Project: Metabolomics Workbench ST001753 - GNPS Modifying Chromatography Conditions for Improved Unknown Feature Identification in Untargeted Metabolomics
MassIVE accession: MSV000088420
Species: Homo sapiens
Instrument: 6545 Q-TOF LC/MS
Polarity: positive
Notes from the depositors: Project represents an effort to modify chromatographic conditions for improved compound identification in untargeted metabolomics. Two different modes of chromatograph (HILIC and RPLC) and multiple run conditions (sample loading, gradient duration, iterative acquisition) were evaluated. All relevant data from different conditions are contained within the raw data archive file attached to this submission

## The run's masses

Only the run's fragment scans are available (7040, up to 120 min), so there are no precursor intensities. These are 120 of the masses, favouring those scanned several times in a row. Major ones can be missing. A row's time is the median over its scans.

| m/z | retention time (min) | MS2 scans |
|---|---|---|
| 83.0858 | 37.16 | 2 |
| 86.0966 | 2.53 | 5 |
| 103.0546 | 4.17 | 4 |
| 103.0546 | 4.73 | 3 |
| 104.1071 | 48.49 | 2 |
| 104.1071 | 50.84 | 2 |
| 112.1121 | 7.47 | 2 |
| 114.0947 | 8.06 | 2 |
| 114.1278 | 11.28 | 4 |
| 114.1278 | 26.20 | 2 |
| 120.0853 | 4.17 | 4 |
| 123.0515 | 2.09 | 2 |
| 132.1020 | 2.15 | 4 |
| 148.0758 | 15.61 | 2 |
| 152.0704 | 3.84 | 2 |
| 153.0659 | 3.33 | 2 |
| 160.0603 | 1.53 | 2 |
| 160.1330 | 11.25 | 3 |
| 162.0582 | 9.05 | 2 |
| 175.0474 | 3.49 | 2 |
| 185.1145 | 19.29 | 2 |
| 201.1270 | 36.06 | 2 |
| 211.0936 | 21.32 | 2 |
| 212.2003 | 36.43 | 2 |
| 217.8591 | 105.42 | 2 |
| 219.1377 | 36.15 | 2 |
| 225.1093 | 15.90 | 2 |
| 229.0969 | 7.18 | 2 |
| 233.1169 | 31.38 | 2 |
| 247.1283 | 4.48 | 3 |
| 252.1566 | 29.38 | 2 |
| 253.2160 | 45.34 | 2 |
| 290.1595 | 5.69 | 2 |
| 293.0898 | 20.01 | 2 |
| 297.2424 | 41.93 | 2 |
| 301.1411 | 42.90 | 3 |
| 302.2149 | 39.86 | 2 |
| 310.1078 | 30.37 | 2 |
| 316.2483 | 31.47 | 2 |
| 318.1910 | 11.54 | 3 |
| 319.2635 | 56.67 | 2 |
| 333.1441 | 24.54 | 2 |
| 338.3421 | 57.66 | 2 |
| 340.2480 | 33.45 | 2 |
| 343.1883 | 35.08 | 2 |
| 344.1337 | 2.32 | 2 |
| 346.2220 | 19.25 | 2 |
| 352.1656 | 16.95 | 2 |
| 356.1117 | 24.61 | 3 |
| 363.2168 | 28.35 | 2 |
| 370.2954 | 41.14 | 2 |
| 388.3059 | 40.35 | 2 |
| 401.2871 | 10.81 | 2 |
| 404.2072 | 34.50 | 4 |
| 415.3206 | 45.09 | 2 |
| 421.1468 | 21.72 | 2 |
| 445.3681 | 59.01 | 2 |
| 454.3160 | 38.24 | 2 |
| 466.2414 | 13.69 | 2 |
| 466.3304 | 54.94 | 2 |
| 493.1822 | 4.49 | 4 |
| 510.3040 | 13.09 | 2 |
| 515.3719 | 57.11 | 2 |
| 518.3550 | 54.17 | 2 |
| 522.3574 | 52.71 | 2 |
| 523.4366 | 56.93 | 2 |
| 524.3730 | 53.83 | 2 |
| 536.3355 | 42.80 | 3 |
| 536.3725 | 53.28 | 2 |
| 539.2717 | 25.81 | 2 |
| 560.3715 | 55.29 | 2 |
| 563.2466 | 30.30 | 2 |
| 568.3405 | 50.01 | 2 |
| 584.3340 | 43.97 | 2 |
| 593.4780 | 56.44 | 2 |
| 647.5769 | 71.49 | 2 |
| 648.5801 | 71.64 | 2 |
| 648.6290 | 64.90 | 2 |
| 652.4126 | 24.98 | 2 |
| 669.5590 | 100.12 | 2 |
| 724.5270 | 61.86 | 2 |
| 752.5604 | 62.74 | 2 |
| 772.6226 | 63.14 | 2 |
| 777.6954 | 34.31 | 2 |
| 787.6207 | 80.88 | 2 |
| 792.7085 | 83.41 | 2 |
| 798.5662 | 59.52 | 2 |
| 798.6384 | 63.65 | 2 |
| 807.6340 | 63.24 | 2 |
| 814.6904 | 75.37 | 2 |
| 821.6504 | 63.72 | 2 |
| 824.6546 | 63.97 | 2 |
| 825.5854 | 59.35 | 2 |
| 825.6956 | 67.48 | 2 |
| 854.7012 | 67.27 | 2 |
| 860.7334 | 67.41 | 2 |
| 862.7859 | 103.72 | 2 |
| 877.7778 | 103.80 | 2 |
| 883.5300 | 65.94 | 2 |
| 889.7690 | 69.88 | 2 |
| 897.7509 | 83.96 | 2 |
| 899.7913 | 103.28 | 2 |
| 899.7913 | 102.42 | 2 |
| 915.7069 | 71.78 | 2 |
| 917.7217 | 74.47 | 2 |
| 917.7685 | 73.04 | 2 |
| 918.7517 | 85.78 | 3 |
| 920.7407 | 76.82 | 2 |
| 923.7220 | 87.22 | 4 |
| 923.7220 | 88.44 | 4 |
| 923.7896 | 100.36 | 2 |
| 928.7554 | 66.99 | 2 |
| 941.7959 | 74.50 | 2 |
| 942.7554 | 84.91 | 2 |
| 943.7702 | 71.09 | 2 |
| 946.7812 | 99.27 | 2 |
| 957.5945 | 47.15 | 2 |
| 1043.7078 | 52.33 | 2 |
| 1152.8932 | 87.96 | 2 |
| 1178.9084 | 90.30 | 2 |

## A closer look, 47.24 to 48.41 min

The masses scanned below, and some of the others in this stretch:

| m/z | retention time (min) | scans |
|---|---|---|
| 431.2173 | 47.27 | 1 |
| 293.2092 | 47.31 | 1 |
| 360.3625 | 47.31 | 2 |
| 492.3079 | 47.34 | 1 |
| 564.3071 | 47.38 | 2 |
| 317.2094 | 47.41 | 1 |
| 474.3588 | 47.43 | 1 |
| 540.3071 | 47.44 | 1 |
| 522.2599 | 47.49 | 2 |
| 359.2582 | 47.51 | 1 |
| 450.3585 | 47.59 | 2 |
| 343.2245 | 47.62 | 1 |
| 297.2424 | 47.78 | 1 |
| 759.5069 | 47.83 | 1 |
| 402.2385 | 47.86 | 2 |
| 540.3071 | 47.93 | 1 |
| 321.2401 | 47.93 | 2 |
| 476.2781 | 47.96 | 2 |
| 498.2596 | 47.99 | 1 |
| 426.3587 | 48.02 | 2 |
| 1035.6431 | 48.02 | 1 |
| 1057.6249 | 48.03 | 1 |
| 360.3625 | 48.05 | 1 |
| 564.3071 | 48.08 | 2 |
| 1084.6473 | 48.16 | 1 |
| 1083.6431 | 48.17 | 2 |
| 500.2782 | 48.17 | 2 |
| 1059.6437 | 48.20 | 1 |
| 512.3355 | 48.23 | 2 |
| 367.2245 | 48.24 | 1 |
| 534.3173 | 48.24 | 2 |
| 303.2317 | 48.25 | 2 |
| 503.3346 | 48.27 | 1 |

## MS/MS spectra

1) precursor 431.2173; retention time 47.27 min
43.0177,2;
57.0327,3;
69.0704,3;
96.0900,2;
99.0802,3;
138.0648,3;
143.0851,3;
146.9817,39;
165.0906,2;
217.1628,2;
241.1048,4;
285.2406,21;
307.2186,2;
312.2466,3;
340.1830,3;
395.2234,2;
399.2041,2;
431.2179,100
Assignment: Low-mass fragments fit 143.0851 C11H11+, 99.0802 C6H11O+, 69.0704 C5H9+, 57.0327 C3H5O+, 43.0177 C2H3O+. No confident formula. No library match.

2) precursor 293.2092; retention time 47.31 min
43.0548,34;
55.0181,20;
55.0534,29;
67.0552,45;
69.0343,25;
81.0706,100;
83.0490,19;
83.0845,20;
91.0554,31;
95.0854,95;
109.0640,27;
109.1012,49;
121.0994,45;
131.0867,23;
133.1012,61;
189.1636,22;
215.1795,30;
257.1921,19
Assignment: Low-mass fragments fit 133.1012 C10H13+, 109.1012 C8H13+, 95.0854 C7H11+, 83.0490 C5H7O+, 55.0534 C4H7+, 55.0181 C3H3O+, 43.0548 C3H7+. No confident formula. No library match.

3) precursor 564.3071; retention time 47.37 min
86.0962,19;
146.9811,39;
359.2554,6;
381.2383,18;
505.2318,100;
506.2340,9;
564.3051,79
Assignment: A weak lead: LPC 20:5, C28H48NO7P, [M+Na]+. (p = 0.56).
Peak assignments: 86.0962: C5H12N+; 146.9811: C2H5NaO4P+; 359.2554: C21H36NaO3+; 505.2318: C25H39NaO7P+ (C3H9N lost); 564.3051: C28H48NNaO7P+ (precursor)

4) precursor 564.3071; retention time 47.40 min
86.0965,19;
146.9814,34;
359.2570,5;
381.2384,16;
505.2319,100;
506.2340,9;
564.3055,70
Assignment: A weak lead: LPC 20:5, C28H48NO7P, [M+Na]+. (p = 0.56).
Peak assignments: 86.0965: C5H12N+; 146.9814: C2H5NaO4P+; 359.2570: C23H35O3+; 505.2319: C25H39NaO7P+ (C3H9N lost); 564.3055: C28H48NNaO7P+ (precursor)

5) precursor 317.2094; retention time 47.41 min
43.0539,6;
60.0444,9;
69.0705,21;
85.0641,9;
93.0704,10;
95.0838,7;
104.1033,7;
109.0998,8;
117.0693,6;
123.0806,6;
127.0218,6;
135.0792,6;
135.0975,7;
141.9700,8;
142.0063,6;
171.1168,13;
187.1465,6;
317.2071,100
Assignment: Low-mass fragments fit 171.1168 C13H15+, 123.0806 C8H11O+, 117.0693 C9H9+, 93.0704 C7H9+, 69.0705 C5H9+, 60.0444 C2H6NO+, 43.0539 C3H7+. No confident formula. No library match.

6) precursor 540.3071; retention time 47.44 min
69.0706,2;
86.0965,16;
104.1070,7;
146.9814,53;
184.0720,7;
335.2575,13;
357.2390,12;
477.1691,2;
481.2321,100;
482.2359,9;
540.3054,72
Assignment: A weak lead: LPC 18:3, C26H48NO7P, [M+Na]+. (p = 0.62).
Peak assignments: 86.0965: C5H12N+; 104.1070: C5H14NO+; 146.9814: C2H5NaO4P+; 335.2575: C21H35O3+; 481.2321: C23H39NaO7P+ (C3H9N lost); 540.3054: C26H48NNaO7P+ (precursor)

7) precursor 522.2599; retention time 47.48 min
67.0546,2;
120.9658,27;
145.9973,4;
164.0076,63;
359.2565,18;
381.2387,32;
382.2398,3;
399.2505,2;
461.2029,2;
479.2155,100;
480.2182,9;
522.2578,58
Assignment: A weak lead: LPE 20:5, C25H42NO7P, [M+Na]+. (p = 0.50).
Peak assignments: 145.9973: C2H6NNaO3P+; 164.0076: C2H8NNaO4P+; 381.2387: C23H34NaO3+ (C2H8NO4P lost); 479.2155: C23H37NaO7P+ (C2H5N lost); 522.2578: C25H42NNaO7P+ (precursor)

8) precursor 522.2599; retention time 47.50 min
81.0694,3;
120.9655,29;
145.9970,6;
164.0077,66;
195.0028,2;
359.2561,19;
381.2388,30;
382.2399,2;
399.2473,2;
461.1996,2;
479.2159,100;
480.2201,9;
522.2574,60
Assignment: Probably LPE 20:5, C25H42NO7P, as [M+Na]+. (p = 0.79).
Peak assignments: 145.9970: C2H6NNaO3P+; 164.0077: C2H8NNaO4P+; 381.2388: C23H34NaO3+ (C2H8NO4P lost); 479.2159: C23H37NaO7P+ (C2H5N lost); 522.2574: C25H42NNaO7P+ (precursor)

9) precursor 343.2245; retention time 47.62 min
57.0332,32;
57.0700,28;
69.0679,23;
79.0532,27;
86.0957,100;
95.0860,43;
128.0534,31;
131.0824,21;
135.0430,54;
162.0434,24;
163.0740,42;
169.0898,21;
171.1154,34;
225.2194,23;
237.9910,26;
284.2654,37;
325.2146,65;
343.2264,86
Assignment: Low-mass fragments fit 95.0860 C7H11+, 86.0957 C5H12N+, 57.0700 C4H9+, 57.0332 C3H5O+. No confident formula. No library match.

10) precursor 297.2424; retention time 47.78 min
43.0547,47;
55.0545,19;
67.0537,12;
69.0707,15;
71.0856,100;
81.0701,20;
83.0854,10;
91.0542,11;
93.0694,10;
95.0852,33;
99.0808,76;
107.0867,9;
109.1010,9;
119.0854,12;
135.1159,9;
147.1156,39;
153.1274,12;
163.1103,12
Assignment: Ion C18H33O3+, likely [M+H]+ of C18H32O3; structure open. (p = 0.82). Class: Fatty Acyls.
Peak assignments: 43.0547: C3H7+; 55.0545: C4H7+; 67.0537: C5H7+; 69.0707: C5H9+; 71.0856: C5H11+; 81.0701: C6H9+; 83.0854: C6H11+; 91.0542: C7H7+; 93.0694: C7H9+; 95.0852: C7H11+; 99.0808: C6H11O+ (C12H22O2 lost); 109.1010: C8H13+ (C10H20O3 lost); 119.0854: C9H11+; 135.1159: C10H15+ (C8H18O3 lost); 147.1156: C11H15+; 153.1274: C10H17O+ (C8H16O2 lost)

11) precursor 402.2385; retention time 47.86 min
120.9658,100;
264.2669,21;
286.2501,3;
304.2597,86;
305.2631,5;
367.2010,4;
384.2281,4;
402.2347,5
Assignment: Ion formula C18H38NNaO5P+; adduct and structure open. (p = 1.00). Class: Organic phosphoric acids and derivatives.
Peak assignments: 264.2669: C16H35NNa+ (C2H3O5P lost); 304.2597: C18H35NNaO+ (H3PO4 lost); 402.2347: C18H38NNaO5P+ (precursor)

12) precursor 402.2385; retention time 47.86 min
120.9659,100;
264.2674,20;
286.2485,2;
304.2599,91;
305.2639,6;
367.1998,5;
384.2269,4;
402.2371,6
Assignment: Ion formula C18H38NNaO5P+; adduct and structure open.

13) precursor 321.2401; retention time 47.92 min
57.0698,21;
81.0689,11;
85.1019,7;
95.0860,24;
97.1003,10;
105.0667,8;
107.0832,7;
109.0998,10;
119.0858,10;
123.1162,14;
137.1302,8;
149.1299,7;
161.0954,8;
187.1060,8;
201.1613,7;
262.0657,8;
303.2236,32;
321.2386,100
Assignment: Best ion formula, uncertain: C18H34NaO3+.

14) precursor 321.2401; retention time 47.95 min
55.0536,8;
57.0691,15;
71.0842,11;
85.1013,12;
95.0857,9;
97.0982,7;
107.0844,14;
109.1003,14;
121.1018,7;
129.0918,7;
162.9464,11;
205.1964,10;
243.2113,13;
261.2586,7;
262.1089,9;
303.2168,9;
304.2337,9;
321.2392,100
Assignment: Low-mass fragments fit 109.1003 C8H13+, 95.0857 C7H11+, 85.1013 C6H13+, 57.0691 C4H9+, 55.0536 C4H7+. No confident formula. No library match.

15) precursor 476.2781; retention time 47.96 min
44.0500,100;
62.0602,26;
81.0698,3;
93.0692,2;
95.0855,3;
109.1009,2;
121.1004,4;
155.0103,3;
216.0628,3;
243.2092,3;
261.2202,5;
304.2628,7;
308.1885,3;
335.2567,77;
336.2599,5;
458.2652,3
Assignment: Lipid: LPE 18:3 (C23H42NO7P, [M+H]+). Double-bond position and branching are not determined.
Peak assignments: 44.0500: C2H6N+; 62.0602: C2H8NO+; 261.2202: C18H29O+; 304.2628: C20H34NO+ (C3H9O6P lost); 335.2567: C21H35O3+ (C2H8NO4P lost)

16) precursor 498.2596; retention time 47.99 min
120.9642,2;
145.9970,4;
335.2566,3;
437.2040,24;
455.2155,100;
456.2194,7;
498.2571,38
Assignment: Comes out with scan 15, and the two masses fit one molecule, C23H42NO7P, as [M+H]+ there and [M+Na]+ here. A weak lead: LPE 18:3, C23H42NO7P, [M+Na]+. (p = 0.63).
Peak assignments: 145.9970: C2H6NNaO3P+; 437.2040: C21H35NaO6P+ (C2H7NO lost); 455.2155: C21H37NaO7P+ (C2H5N lost); 498.2571: C23H42NNaO7P+ (precursor)

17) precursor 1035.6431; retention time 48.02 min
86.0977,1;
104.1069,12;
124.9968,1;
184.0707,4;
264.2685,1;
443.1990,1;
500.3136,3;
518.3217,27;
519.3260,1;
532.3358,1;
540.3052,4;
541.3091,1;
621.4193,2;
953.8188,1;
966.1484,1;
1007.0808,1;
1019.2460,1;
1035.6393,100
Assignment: Probably LPC 18:3, C26H48NO7P, as [2M+H]+. This ion alone may not settle the call. (p = 0.79).
Peak assignments: 104.1069: C5H14NO+; 518.3217: C26H49NO7P+; 1035.6393: C52H97N2O14P2+ (precursor)

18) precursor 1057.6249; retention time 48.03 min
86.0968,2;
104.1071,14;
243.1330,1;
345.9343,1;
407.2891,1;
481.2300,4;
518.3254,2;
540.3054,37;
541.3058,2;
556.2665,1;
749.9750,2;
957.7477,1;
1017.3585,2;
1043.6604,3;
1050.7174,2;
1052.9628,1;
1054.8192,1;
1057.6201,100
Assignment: Elutes with scan 17, and together they fit one molecule, C26H48NO7P, as [2M+H]+ there and [2M+Na]+ here. So this ion is probably C52H96N2NaO14P2+.

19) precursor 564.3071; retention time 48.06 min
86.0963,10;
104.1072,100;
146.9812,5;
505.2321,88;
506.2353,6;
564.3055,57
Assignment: A weak lead: LPC 20:5, C28H48NO7P, [M+Na]+. (p = 0.50).
Peak assignments: 86.0963: C5H12N+; 104.1072: C5H14NO+; 146.9812: C2H5NaO4P+; 505.2321: C25H39NaO7P+ (C3H9N lost); 564.3055: C28H48NNaO7P+ (precursor)

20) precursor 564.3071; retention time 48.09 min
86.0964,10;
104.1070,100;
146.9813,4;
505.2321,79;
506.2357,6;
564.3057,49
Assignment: A weak lead: LPC 20:5, C28H48NO7P, [M+Na]+. (p = 0.50).
Peak assignments: 86.0964: C5H12N+; 104.1070: C5H14NO+; 146.9813: C2H5NaO4P+; 505.2321: C25H39NaO7P+ (C3H9N lost); 564.3057: C28H48NNaO7P+ (precursor)

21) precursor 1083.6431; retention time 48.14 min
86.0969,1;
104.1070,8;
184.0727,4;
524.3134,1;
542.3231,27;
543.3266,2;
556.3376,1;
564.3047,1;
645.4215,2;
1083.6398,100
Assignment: Best ion formula, uncertain: C56H97N2O14P2+.

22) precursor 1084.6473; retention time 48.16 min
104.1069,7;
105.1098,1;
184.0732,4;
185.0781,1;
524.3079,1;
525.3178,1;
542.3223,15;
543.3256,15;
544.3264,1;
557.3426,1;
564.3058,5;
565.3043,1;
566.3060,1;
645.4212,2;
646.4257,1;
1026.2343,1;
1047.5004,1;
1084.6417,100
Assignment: Best ion formula, uncertain: C56H97N2O14P2+. What was isolated is the M+1 isotope of that ion.

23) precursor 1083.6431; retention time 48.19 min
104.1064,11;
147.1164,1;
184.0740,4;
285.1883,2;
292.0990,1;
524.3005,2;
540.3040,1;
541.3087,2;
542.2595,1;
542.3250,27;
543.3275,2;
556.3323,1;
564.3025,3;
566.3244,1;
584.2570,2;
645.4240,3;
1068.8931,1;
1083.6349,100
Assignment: Best ion formula, uncertain: C56H97N2O14P2+.

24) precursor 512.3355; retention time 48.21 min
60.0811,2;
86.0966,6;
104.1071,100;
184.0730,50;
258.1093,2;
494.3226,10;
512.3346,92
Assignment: A weak lead: LPC 16:0;O, C24H50NO8P, [M+H]+. (p = 0.99).
Peak assignments: 86.0966: C5H12N+; 104.1071: C5H14NO+; 184.0730: C5H15NO4P+; 494.3226: C24H49NO7P+ (H2O lost); 512.3346: C24H51NO8P+ (precursor)

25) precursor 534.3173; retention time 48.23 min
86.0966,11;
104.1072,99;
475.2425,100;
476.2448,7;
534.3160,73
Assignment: A weak lead: LPC 16:0;O, C24H50NO8P, [M+Na]+. (p = 0.96).
Peak assignments: 86.0966: C5H12N+; 104.1072: C5H14NO+; 475.2425: C21H41NaO8P+ (C3H9N lost); 534.3160: C24H50NNaO8P+ (precursor)

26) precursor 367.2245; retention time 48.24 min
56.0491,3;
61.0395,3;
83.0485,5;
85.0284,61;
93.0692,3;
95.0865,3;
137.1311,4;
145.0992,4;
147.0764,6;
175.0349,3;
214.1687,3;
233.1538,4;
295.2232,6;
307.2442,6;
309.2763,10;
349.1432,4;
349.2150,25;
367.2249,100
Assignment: Low-mass fragments fit 147.0764 C5H11N2O3+, 85.0284 C4H5O2+, 56.0491 C3H6N+. No confident formula. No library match.

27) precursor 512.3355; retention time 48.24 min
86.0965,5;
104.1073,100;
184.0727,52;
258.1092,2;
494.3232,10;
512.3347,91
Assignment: A weak lead: LPC 16:0;O, C24H50NO8P, [M+H]+. (p = 0.99).
Peak assignments: 86.0965: C5H12N+; 104.1073: C5H14NO+; 184.0727: C5H15NO4P+; 494.3232: C24H49NO7P+ (H2O lost); 512.3347: C24H51NO8P+ (precursor)

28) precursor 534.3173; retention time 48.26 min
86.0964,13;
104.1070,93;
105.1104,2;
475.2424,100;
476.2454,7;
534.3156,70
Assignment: A weak lead: LPC 16:0;O, C24H50NO8P, [M+Na]+. (p = 0.96).
Peak assignments: 86.0964: C5H12N+; 104.1070: C5H14NO+; 475.2424: C21H41NaO8P+ (C3H9N lost); 534.3156: C24H50NNaO8P+ (precursor)

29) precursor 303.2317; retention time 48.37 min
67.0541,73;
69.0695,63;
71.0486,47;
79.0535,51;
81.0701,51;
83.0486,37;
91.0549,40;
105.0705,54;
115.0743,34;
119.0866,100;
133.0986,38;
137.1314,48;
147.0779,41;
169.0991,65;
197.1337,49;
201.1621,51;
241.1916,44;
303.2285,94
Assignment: Low-mass fragments fit 137.1314 C10H17+, 81.0701 C6H9+, 79.0535 C6H7+, 69.0695 C5H9+, 67.0541 C5H7+. No confident formula. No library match.

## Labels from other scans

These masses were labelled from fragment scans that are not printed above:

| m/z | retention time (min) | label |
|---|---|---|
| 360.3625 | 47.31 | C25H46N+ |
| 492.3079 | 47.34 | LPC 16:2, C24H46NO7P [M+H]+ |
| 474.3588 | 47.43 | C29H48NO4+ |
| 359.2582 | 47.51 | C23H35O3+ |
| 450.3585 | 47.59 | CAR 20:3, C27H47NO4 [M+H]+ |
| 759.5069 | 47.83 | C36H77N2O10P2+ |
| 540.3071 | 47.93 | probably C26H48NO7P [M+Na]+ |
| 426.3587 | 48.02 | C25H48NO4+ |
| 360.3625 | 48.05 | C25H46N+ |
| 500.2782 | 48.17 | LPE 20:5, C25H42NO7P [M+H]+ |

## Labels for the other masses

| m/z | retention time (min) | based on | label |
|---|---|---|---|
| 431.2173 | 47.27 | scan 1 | unknown |
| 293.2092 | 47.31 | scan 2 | unknown |
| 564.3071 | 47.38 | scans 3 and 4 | tentatively LPC 20:5, C28H48NO7P [M+Na]+ |
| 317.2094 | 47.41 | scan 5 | unknown |
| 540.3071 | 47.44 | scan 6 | tentatively LPC 18:3, C26H48NO7P [M+Na]+ |
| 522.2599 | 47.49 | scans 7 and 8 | likely LPE 20:5, C25H42NO7P [M+Na]+ |
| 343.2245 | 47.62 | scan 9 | unknown |
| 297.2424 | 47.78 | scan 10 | probably C18H32O3 [M+H]+ |
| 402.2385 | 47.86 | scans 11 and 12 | C18H38NNaO5P+ |
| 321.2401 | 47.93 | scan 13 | tentatively C18H34NaO3+ |
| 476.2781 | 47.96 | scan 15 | LPE 18:3, C23H42NO7P [M+H]+ |
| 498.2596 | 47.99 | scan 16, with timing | probably [M+Na]+ of the molecule that gives 476.2781 (LPE 18:3) |
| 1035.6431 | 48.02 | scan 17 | likely LPC 18:3, C26H48NO7P [2M+H]+ |
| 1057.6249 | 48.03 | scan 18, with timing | probably [2M+Na]+ of the molecule that gives 1035.6431 (likely LPC 18:3) |
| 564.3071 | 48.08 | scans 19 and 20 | tentatively LPC 20:5, C28H48NO7P [M+Na]+ |
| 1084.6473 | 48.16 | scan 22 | perhaps an isotope peak of C56H97N2O14P2+ |
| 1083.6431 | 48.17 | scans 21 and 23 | tentatively C56H97N2O14P2+ |
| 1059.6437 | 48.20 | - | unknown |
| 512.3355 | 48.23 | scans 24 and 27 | tentatively LPC 16:0;O, C24H50NO8P [M+H]+ |
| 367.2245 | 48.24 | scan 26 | unknown |
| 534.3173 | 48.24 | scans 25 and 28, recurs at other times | tentatively LPC 16:0;O, C24H50NO8P [M+Na]+ (perhaps background, or a peak's tail) |
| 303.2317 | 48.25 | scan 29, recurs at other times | unknown (perhaps background, or a peak's tail) |
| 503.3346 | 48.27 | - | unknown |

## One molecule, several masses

- At 47.96 min, 2 masses probably come from one molecule, LPE 18:3 (C23H42NO7P): 476.2781 [M+H]+ and 498.2596 [M+Na]+.
- At 48.02 min, 2 masses probably come from one molecule, likely LPC 18:3 (C26H48NO7P): 1035.6431 [2M+H]+ and 1057.6249 [2M+Na]+.